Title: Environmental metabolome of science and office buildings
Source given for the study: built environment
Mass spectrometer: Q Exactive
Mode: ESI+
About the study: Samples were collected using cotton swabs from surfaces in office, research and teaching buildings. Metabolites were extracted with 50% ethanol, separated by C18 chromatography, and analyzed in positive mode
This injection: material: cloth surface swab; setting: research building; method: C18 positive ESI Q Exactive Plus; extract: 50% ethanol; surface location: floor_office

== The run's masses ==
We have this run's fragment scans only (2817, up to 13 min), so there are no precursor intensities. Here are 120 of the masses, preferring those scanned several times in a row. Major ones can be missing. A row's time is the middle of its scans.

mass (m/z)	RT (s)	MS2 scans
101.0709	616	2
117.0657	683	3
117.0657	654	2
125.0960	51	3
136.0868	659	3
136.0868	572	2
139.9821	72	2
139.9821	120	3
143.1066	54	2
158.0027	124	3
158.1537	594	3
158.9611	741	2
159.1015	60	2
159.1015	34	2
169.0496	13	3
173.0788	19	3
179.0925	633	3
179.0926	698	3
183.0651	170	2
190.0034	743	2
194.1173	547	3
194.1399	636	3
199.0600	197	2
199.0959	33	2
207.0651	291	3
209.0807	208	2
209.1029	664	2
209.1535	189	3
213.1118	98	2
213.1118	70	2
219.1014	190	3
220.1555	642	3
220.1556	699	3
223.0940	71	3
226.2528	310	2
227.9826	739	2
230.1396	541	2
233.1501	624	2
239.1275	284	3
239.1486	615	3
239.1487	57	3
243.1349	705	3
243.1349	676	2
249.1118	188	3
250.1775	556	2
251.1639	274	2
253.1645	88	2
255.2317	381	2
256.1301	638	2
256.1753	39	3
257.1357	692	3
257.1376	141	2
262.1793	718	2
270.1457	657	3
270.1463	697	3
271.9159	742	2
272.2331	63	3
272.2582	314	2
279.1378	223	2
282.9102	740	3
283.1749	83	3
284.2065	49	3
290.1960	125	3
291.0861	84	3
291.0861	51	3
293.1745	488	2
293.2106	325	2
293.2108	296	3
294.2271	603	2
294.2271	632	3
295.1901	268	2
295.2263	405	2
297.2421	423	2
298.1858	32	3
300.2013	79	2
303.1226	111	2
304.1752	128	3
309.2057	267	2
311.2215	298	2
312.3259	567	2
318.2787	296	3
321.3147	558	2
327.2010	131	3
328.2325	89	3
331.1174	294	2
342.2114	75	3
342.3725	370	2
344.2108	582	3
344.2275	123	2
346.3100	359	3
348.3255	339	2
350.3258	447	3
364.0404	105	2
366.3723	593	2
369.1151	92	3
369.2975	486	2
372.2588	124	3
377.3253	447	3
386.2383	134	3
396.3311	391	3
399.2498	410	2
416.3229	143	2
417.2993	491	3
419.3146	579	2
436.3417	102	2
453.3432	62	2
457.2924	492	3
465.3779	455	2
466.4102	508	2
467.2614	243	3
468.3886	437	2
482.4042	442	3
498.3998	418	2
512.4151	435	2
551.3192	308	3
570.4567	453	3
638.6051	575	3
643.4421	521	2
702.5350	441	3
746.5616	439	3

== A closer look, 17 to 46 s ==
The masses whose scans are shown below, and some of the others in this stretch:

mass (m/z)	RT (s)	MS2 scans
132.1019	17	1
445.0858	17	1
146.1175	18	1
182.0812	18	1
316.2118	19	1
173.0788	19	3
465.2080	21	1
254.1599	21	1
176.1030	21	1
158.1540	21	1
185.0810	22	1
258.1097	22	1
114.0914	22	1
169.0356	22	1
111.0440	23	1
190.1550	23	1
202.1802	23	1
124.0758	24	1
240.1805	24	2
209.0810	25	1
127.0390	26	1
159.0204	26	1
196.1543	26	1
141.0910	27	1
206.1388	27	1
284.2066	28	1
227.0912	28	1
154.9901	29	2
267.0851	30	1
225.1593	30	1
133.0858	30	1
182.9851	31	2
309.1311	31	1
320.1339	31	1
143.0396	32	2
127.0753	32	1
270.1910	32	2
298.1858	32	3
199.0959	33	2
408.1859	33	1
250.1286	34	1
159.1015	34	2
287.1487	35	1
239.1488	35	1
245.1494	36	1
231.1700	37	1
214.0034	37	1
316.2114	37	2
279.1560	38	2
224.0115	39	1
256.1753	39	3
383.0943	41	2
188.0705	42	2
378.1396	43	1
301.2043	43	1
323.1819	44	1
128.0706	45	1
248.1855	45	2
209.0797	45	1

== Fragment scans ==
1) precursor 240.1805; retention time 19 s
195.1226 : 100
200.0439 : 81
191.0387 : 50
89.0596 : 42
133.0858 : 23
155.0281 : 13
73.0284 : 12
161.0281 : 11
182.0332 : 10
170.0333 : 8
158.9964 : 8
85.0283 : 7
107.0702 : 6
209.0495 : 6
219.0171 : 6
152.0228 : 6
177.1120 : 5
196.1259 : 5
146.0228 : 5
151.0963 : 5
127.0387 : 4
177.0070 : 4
The ion is C10H26NO5+. This scan alone may not settle the call. Much of the strong signal is not assigned to this ion.

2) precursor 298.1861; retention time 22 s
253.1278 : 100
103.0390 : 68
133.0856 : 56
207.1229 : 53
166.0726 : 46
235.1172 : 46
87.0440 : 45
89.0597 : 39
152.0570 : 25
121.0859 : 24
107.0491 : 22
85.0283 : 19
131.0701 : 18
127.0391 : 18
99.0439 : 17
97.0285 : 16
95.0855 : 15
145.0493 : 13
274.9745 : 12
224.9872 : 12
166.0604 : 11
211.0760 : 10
C12H28NO7+; most likely C12H24O7 as [M+NH4]+. No structure assigned. This scan alone may not settle the call. Estimated probability 0.90.
Annotated peaks: 253.1278: C10H21O7+ (C2H7N lost); 235.1172: C10H19O6+; 207.1229: C9H19O5+ (C3H9NO2 lost); 145.0493: C6H9O4+; 133.0856: C6H13O3+; 131.0701: C6H11O3+; 127.0391: C6H7O3+; 121.0859: C5H13O3+; 107.0491: C7H7O+; 103.0390: C4H7O3+; 99.0439: C5H7O2+; 97.0285: C5H5O2+; 95.0855: C7H11+; 89.0597: C4H9O2+; 87.0440: C4H7O2+; 85.0283: C4H5O2+
Chance of each structure for C12H24O7 [M+NH4]+: CCOC(=O)COCCOCCOCCOCCO 43%; other 57%

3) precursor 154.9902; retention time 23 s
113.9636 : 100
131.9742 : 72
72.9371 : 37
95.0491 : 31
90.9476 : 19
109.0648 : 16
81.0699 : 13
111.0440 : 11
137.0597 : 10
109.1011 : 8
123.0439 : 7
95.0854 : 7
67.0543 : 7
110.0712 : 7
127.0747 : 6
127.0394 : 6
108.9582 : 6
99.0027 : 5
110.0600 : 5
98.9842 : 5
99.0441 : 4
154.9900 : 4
Probably not a sample metabolite as such: iron adduct ion, FeC4H7N2O+. Estimated probability 0.89.

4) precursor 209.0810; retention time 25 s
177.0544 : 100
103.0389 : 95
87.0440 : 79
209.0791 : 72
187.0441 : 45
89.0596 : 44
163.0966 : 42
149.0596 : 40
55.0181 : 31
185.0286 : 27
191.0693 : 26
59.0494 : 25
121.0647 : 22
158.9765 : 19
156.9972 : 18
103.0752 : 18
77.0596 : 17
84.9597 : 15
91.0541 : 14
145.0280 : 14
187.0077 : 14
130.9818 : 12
Tentative formulas, best first: C11H13O4+, score 0.85. Assuming C11H13O4+: peaks explained: 191.0693 C11H11O3+, 177.0544 C10H9O3+, 149.0596 C9H9O2+, 145.0280 C9H5O2+, 121.0647 C8H9O+, 103.0389 C4H7O3+, 91.0541 C7H7+, 89.0596 C4H9O2+, 87.0440 C4H7O2+, 77.0596 C3H9O2+, 59.0494 C3H7O+, 55.0181 C3H3O+. Precursor loses H2O to 191.0693, CH4O to 177.0544, C2H4O2 to 149.0596.

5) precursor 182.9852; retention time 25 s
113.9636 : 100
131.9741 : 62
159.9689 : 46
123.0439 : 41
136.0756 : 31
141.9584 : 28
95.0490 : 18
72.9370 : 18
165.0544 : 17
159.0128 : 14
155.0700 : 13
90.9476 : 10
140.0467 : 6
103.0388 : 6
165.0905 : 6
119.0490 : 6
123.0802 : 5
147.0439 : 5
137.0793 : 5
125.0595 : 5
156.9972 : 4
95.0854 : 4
Probably not a sample metabolite as such: iron adduct ion, FeC5H7N2O2+. Estimated probability 0.88.

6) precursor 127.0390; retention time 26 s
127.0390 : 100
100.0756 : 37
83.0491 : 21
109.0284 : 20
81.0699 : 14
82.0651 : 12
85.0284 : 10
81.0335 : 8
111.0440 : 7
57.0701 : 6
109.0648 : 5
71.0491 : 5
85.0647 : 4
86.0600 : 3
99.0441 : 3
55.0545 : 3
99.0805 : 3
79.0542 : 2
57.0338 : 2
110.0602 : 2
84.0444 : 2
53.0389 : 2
The ion is C6H7O3+.

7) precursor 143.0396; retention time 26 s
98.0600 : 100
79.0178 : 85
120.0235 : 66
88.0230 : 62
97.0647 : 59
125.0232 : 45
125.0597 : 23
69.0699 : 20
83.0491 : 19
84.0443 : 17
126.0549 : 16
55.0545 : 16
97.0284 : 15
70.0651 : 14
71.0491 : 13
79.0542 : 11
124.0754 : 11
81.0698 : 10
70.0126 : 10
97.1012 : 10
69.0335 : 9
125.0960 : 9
By mass alone: 98.0600 C5H8NO+, 97.0647 C6H9O+, 84.0443 C4H6NO+, 83.0491 C5H7O+, 81.0698 C6H9+, 79.0542 C6H7+, 71.0491 C4H7O+, 70.0651 C4H8N+, 69.0699 C5H9+, 69.0335 C4H5O+.

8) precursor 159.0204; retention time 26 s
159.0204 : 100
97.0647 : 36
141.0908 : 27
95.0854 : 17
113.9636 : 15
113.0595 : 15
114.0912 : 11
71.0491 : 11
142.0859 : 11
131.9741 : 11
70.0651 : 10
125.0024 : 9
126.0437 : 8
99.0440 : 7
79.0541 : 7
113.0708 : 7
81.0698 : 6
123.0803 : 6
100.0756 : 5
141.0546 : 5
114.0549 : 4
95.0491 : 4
Precursor loses C2H7N to 113.9636, HPO3 to 79.0541. By mass alone: 99.0440 C5H7O2+, 95.0491 C6H7O+, 79.0541 C6H7+, 71.0491 C4H7O+.

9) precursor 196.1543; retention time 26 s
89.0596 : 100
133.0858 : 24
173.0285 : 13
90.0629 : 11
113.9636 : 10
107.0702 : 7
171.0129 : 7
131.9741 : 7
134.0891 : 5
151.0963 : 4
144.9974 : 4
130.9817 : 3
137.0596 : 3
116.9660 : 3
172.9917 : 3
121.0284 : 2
[M+NH4]+ of C8H18O4; best candidate, uncertain: 2-[2-(2-Ethoxyethoxy)ethoxy]ethanol, CCOCCOCCOCCO. Estimated probability 0.52.
Annotated peaks: 151.0963: C6H15O4+ (C2H7N lost); 133.0858: C6H13O3+; 107.0702: C4H11O3+ (C4H11NO lost); 89.0596: C4H9O2+
Chance of each structure for C8H18O4 [M+NH4]+: 2-[2-(2-Ethoxyethoxy)ethoxy]ethanol, CCOCCOCCOCCO 52%; other 48%

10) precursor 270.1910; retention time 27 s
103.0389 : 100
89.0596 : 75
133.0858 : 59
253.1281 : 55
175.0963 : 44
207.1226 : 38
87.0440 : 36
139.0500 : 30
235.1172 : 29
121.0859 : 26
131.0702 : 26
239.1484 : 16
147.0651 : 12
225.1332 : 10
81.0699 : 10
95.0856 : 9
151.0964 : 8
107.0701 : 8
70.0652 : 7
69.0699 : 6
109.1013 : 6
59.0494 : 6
Ion formula probably C11H28NO6+. Another ion of the same compound would help confirm this. Estimated probability 0.75.
Annotated peaks: 239.1484: C10H23O6+ (CH5N lost); 225.1332: C9H21O6+ (C2H7N lost); 207.1226: C9H19O5+; 175.0963: C8H15O4+; 151.0964: C6H15O4+; 147.0651: C6H11O4+; 133.0858: C6H13O3+; 131.0702: C6H11O3+; 121.0859: C5H13O3+; 109.1013: C8H13+; 107.0701: C4H11O3+; 103.0389: C4H7O3+; 95.0856: C7H11+; 89.0596: C4H9O2+; 87.0440: C4H7O2+; 81.0699: C6H9+; 69.0699: C5H9+; 59.0494: C3H7O+

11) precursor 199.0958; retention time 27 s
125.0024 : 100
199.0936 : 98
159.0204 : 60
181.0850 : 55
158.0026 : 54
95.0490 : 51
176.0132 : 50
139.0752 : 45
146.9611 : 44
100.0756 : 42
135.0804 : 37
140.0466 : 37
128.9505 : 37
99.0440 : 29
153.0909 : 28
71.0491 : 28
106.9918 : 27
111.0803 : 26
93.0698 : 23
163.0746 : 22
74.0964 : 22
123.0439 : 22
Precursor loses H2O to 181.0850, CH2O2 to 153.0909, C2H4O2 to 139.0752, CH2O2 + H2O to 135.0804. By mass alone: 153.0909 C9H13O2+, 139.0752 C8H11O2+, 135.0804 C9H11O+, 123.0439 C7H7O2+, 111.0803 C7H11O+, 99.0440 C5H7O2+, 95.0490 C6H7O+, 93.0698 C7H9+, 71.0491 C4H7O+.

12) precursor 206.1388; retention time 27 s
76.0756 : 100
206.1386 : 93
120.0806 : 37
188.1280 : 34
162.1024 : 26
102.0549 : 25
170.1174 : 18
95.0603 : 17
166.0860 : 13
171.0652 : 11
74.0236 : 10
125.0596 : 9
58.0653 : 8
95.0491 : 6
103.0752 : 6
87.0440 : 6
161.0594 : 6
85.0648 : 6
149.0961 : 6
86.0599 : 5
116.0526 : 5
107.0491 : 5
[M+H]+ of C9H19NO4, probably Dexpanthenol, CC(C)(CO)C(O)C(=O)NCCCO. Estimated probability 0.81.
Annotated peaks: 206.1386: C9H20NO4+ precursor; 188.1280: C9H18NO3+ (H2O lost); 170.1174: C9H16NO2+ (2 H2O lost); 125.0596: C7H9O2+; 120.0806: C8H10N+; 107.0491: C7H7O+; 103.0752: C5H11O2+ (*C(O)C(C)(C)CO); 102.0549: C4H8NO2+ (*C(=O)NCCCO); 95.0491: C6H7O+; 87.0440: C4H7O2+; 86.0599: C4H8NO+; 85.0648: C5H9O+; 76.0756: C3H10NO+; 74.0236: C2H4NO2+; 58.0653: C3H8N+
Chance of each structure for C9H19NO4 [M+H]+: Dexpanthenol, CC(C)(CO)C(O)C(=O)NCCCO 81%; other 19%

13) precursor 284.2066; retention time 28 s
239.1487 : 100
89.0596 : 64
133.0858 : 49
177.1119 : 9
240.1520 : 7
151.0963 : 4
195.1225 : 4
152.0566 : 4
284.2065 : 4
[M+NH4]+ of C12H26O6; best candidate, uncertain: 3,6,9,12,15-Pentaoxaheptadecan-1-ol, CCOCCOCCOCCOCCOCCO. Estimated probability 0.55. Class: Organooxygen compounds.
Annotated peaks: 284.2065: C12H30NO6+ precursor; 239.1487: C10H23O6+ (C2H7N lost); 195.1225: C8H19O5+ (C4H11NO lost); 151.0963: C6H15O4+; 133.0858: C6H13O3+; 89.0596: C4H9O2+
Chance of each structure for C12H26O6 [M+NH4]+: 3,6,9,12,15-Pentaoxaheptadecan-1-ol, CCOCCOCCOCCOCCOCCO 55%; other 45%

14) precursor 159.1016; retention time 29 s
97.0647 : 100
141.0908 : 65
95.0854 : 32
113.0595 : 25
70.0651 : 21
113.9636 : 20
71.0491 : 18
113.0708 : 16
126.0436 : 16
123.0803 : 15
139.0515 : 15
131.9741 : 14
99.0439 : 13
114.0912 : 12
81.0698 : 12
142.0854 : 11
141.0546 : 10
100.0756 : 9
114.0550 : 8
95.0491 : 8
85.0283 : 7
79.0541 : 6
Precursor loses H2O to 141.0908, 2 H2O to 123.0803, C2H6O to 113.0595, CH2O2 + H2O to 95.0854. By mass alone: 141.0908 C8H13O2+, 114.0912 C6H12NO+, 114.0550 C5H8NO2+, 113.0708 C5H9N2O+, 113.0595 C6H9O2+, 100.0756 C5H10NO+, 99.0439 C5H7O2+, 97.0647 C6H9O+, 95.0854 C7H11+, 85.0283 C4H5O2+, 81.0698 C6H9+, 71.0491 C4H7O+.

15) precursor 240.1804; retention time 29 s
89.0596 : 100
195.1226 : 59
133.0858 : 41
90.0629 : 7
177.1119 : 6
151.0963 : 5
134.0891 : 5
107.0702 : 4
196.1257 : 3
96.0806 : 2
[M+NH4]+ of C10H22O5, probably 3,6,9,12-Tetraoxatetradecan-1-ol, CCOCCOCCOCCOCCO. Estimated probability 0.76.
Annotated peaks: 195.1226: C8H19O5+ (C2H7N lost); 177.1119: C8H17O4+; 151.0963: C6H15O4+ (*OCCOCCOCCO); 107.0702: C4H11O3+ (*OCCOCCO); 89.0596: C4H9O2+
Chance of each structure for C10H22O5 [M+NH4]+: 3,6,9,12-Tetraoxatetradecan-1-ol, CCOCCOCCOCCOCCO 76%; other 24%

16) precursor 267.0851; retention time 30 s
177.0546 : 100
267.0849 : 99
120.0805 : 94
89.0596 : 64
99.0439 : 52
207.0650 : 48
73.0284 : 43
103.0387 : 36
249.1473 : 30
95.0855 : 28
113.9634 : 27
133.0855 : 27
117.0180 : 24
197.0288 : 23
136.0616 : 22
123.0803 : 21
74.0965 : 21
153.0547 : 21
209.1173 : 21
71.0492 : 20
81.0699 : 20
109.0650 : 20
Precursor loses C2H4O2 to 207.0650. By mass alone: 153.0547 C8H9O3+, 136.0616 C5H6N5+, 133.0855 C6H13O3+, 123.0803 C8H11O+, 120.0805 C8H10N+, 117.0180 C4H5O4+, 109.0650 C7H9O+, 103.0387 C4H7O3+, 99.0439 C5H7O2+, 95.0855 C7H11+, 89.0596 C4H9O2+, 81.0699 C6H9+, 74.0965 C4H12N+, 73.0284 C3H5O2+, 71.0492 C4H7O+.

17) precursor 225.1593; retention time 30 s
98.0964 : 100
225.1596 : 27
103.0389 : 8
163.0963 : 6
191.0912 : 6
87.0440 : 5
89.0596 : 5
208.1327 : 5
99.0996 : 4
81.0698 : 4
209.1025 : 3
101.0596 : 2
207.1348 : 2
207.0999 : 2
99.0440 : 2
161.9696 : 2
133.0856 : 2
C12H21N2O2+; most likely C12H20N2O2 as [M+H]+. No structure assigned. Estimated probability 0.75.
Annotated peaks: 225.1596: C12H21N2O2+ precursor; 208.1327: C12H18NO2+ (NH3 lost); 98.0964: C6H12N+; 87.0440: C4H7O2+

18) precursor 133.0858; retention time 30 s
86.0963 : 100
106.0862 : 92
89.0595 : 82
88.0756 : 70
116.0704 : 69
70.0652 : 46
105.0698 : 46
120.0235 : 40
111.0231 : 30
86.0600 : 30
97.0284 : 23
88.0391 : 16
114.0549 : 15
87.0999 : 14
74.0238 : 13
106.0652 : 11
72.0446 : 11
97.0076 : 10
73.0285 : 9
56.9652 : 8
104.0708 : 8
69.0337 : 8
By mass alone: 104.0708 C4H10NO2+, 89.0595 C4H9O2+, 88.0756 C4H10NO+, 88.0391 C3H6NO2+, 86.0600 C4H8NO+, 74.0238 C2H4NO2+, 73.0285 C3H5O2+, 72.0446 C3H6NO+, 70.0652 C4H8N+.

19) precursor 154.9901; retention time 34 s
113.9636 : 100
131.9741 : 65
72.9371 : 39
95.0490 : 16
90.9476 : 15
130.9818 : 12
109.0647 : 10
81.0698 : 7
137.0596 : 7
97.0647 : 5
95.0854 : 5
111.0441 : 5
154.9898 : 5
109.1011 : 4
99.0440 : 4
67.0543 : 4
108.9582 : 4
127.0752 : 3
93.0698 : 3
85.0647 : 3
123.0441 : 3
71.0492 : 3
Probably not a sample metabolite as such: iron adduct ion, FeC4H7N2O+. Estimated probability 0.89.

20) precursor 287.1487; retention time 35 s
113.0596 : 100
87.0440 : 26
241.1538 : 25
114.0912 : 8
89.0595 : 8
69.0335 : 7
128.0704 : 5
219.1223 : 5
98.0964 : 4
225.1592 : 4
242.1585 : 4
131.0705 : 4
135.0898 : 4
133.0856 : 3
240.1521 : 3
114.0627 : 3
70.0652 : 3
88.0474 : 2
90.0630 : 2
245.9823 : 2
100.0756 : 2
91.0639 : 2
C14H23O6+; most likely C14H22O6 as [M+H]+. No structure assigned. This scan alone may not settle the call. Estimated probability 0.73.
Annotated peaks: 219.1223: C10H19O5+ (C4H4O lost); 113.0596: C6H9O2+; 89.0595: C4H9O2+; 87.0440: C4H7O2+; 69.0335: C4H5O+
Chance of each structure for C14H22O6 [M+H]+: C=C(C)C(=O)OCCOCCOCCOC(=O)C(=C)C 32%; other 68%

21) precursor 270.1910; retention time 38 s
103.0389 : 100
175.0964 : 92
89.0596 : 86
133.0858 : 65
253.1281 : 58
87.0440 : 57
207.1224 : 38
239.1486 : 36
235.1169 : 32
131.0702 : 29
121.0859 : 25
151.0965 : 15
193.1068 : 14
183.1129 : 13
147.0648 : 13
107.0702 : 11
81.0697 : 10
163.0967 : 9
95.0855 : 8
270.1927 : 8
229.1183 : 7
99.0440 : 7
[M+NH4]+ of C11H24O6; best candidate, uncertain: 2,5,8,11,14-Pentaoxahexadecan-16-ol, COCCOCCOCCOCCOCCO. Another ion of the same compound would help confirm this. Estimated probability 0.51.
Annotated peaks: 270.1927: C11H28NO6+ precursor; 239.1486: C10H23O6+ (CH5N lost); 207.1224: C9H19O5+; 193.1068: C8H17O5+; 175.0964: C8H15O4+; 151.0965: C6H15O4+; 147.0648: C6H11O4+; 133.0858: C6H13O3+; 131.0702: C6H11O3+; 121.0859: C5H13O3+; 107.0702: C4H11O3+; 103.0389: C4H7O3+; 99.0440: C5H7O2+; 95.0855: C7H11+; 89.0596: C4H9O2+; 87.0440: C4H7O2+; 81.0697: C6H9+

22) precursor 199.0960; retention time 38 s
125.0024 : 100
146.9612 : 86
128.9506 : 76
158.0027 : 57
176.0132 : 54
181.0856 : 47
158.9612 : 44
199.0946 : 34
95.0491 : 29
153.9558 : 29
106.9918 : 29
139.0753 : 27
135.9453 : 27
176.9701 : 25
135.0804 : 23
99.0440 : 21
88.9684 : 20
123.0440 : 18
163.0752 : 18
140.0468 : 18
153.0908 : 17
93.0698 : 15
C10H15O4+; most likely C10H14O4 as [M+H]+. No structure assigned. Much of the strong signal is not assigned to this ion.

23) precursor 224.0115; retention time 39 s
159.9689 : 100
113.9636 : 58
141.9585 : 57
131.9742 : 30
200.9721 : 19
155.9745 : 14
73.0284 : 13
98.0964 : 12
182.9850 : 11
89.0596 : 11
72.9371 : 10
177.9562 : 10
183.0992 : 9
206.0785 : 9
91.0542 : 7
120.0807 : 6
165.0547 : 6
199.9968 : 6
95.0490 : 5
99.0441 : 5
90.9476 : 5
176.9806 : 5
Probably not a sample metabolite as such: iron adduct ion, FeC7H10N3O2+. Estimated probability 0.86.

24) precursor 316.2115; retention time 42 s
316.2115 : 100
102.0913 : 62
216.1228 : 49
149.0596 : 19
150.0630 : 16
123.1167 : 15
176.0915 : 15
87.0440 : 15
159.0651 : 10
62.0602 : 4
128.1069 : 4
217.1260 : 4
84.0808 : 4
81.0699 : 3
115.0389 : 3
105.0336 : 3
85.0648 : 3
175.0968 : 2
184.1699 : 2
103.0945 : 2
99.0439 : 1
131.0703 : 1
C16H30NO5+; most likely C16H29NO5 as [M+H]+. No structure assigned. Estimated probability 0.73.
Annotated peaks: 316.2115: C16H30NO5+ precursor; 216.1228: C10H18NO4+; 176.0915: C7H14NO4+; 159.0651: C7H11O4+; 149.0596: C9H9O2+; 128.1069: C7H14NO+; 123.1167: C9H15+; 115.0389: C5H7O3+; 105.0336: C7H5O+; 102.0913: C5H12NO+; 87.0440: C4H7O2+; 85.0648: C5H9O+; 84.0808: C5H10N+; 81.0699: C6H9+; 62.0602: C2H8NO+
Chance of each structure for C16H29NO5 [M+H]+: COC(=O)CCC(=O)OCCN1C(C)(C)CC(O)CC1(C)C 18%; other 82%

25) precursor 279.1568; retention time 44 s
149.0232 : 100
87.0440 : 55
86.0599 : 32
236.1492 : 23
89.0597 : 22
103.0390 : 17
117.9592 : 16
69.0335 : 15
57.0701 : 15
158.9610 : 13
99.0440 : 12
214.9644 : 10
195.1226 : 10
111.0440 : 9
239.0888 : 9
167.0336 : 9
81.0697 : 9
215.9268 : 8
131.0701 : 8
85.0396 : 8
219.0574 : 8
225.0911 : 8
By mass alone: 131.0701 C6H11O3+, 111.0440 C6H7O2+, 103.0390 C4H7O3+, 99.0440 C5H7O2+, 89.0597 C4H9O2+, 87.0440 C4H7O2+, 86.0599 C4H8NO+, 85.0396 C3H5N2O+, 81.0697 C6H9+, 69.0335 C4H5O+, 57.0701 C4H9+.

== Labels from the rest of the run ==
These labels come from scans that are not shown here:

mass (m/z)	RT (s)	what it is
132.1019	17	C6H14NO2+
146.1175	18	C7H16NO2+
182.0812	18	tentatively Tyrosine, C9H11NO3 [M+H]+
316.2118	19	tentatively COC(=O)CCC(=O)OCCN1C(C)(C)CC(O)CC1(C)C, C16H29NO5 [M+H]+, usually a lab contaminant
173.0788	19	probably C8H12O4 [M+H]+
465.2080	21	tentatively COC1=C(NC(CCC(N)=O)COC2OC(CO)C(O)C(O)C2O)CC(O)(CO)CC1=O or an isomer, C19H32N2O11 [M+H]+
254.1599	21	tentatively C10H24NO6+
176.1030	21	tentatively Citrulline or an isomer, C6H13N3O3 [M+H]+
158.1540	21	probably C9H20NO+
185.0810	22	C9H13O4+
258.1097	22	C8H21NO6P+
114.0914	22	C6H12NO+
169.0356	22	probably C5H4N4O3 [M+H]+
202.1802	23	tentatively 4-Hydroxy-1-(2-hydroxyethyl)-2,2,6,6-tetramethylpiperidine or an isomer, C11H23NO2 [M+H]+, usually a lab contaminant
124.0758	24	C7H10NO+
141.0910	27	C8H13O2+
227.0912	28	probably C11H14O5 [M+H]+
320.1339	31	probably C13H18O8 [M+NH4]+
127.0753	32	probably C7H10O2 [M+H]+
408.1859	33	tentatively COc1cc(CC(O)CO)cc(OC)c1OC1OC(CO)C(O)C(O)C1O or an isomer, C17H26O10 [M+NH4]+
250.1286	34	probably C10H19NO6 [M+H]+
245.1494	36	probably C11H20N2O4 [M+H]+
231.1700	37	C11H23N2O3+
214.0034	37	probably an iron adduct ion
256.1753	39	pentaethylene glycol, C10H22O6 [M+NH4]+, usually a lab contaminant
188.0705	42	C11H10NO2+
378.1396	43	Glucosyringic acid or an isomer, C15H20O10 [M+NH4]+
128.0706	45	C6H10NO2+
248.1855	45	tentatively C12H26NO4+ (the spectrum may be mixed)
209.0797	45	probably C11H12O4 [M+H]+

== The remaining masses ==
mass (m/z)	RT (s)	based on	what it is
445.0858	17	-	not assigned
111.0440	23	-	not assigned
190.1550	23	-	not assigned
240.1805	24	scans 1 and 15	likely 3,6,9,12-Tetraoxatetradecan-1-ol, C10H22O5 [M+NH4]+, usually a lab contaminant
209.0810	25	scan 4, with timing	probably [M+H-H2O]+ of the molecule that gives 227.0912 (C11H14O5)
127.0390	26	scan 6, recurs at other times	probably C6H7O3+ (perhaps background, or a peak's tail)
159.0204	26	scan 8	not assigned
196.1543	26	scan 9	tentatively 2-[2-(2-Ethoxyethoxy)ethoxy]ethanol, C8H18O4 [M+NH4]+, usually a lab contaminant
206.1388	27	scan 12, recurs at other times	likely Dexpanthenol, C9H19NO4 [M+H]+ (perhaps background, or a peak's tail)
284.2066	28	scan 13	tentatively 3,6,9,12,15-Pentaoxaheptadecan-1-ol, C12H26O6 [M+NH4]+, usually a lab contaminant
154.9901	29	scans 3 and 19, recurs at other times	probably an iron adduct ion (perhaps background, or a peak's tail)
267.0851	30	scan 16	not assigned
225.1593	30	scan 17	probably C12H20N2O2 [M+H]+
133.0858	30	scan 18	not assigned
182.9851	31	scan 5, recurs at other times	probably an iron adduct ion (perhaps background, or a peak's tail)
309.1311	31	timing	probably [M+Na]+ of the molecule that gives 287.1487 (C14H22O6)
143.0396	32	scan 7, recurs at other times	not assigned (perhaps background, or a peak's tail)
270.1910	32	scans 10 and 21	tentatively 2,5,8,11,14-Pentaoxahexadecan-16-ol, C11H24O6 [M+NH4]+, usually a lab contaminant
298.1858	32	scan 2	probably C12H24O7 [M+NH4]+
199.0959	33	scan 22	probably C10H14O4 [M+H]+ (the spectrum may be mixed)
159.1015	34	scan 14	not assigned
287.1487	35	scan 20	probably C14H22O6 [M+H]+
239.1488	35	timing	probably [M+H]+ of the molecule that gives 256.1753 (pentaethylene glycol), usually a lab contaminant
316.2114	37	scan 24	probably C16H29NO5 [M+H]+
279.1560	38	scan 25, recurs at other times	not assigned (perhaps background, or a peak's tail)
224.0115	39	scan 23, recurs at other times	probably an iron adduct ion (perhaps background, or a peak's tail)
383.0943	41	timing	probably [M+Na]+ of the molecule that gives 378.1396 (Glucosyringic acid or an isomer)
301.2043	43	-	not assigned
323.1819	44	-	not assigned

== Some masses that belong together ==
- At 28 s, 2 masses probably come from one molecule, C11H14O5: 227.0912 [M+H]+ and 209.0810 [M+H-H2O]+.
- At 35 s, 2 masses probably come from one molecule, C14H22O6: 287.1487 [M+H]+ and 309.1311 [M+Na]+.
- At 39 s, 2 masses probably come from one molecule, pentaethylene glycol (C10H22O6), usually a lab contaminant: 256.1753 [M+NH4]+ and 239.1488 [M+H]+.
- At 43 s, 2 masses probably come from one molecule, Glucosyringic acid or an isomer (C15H20O10): 378.1396 [M+NH4]+ and 383.0943 [M+Na]+.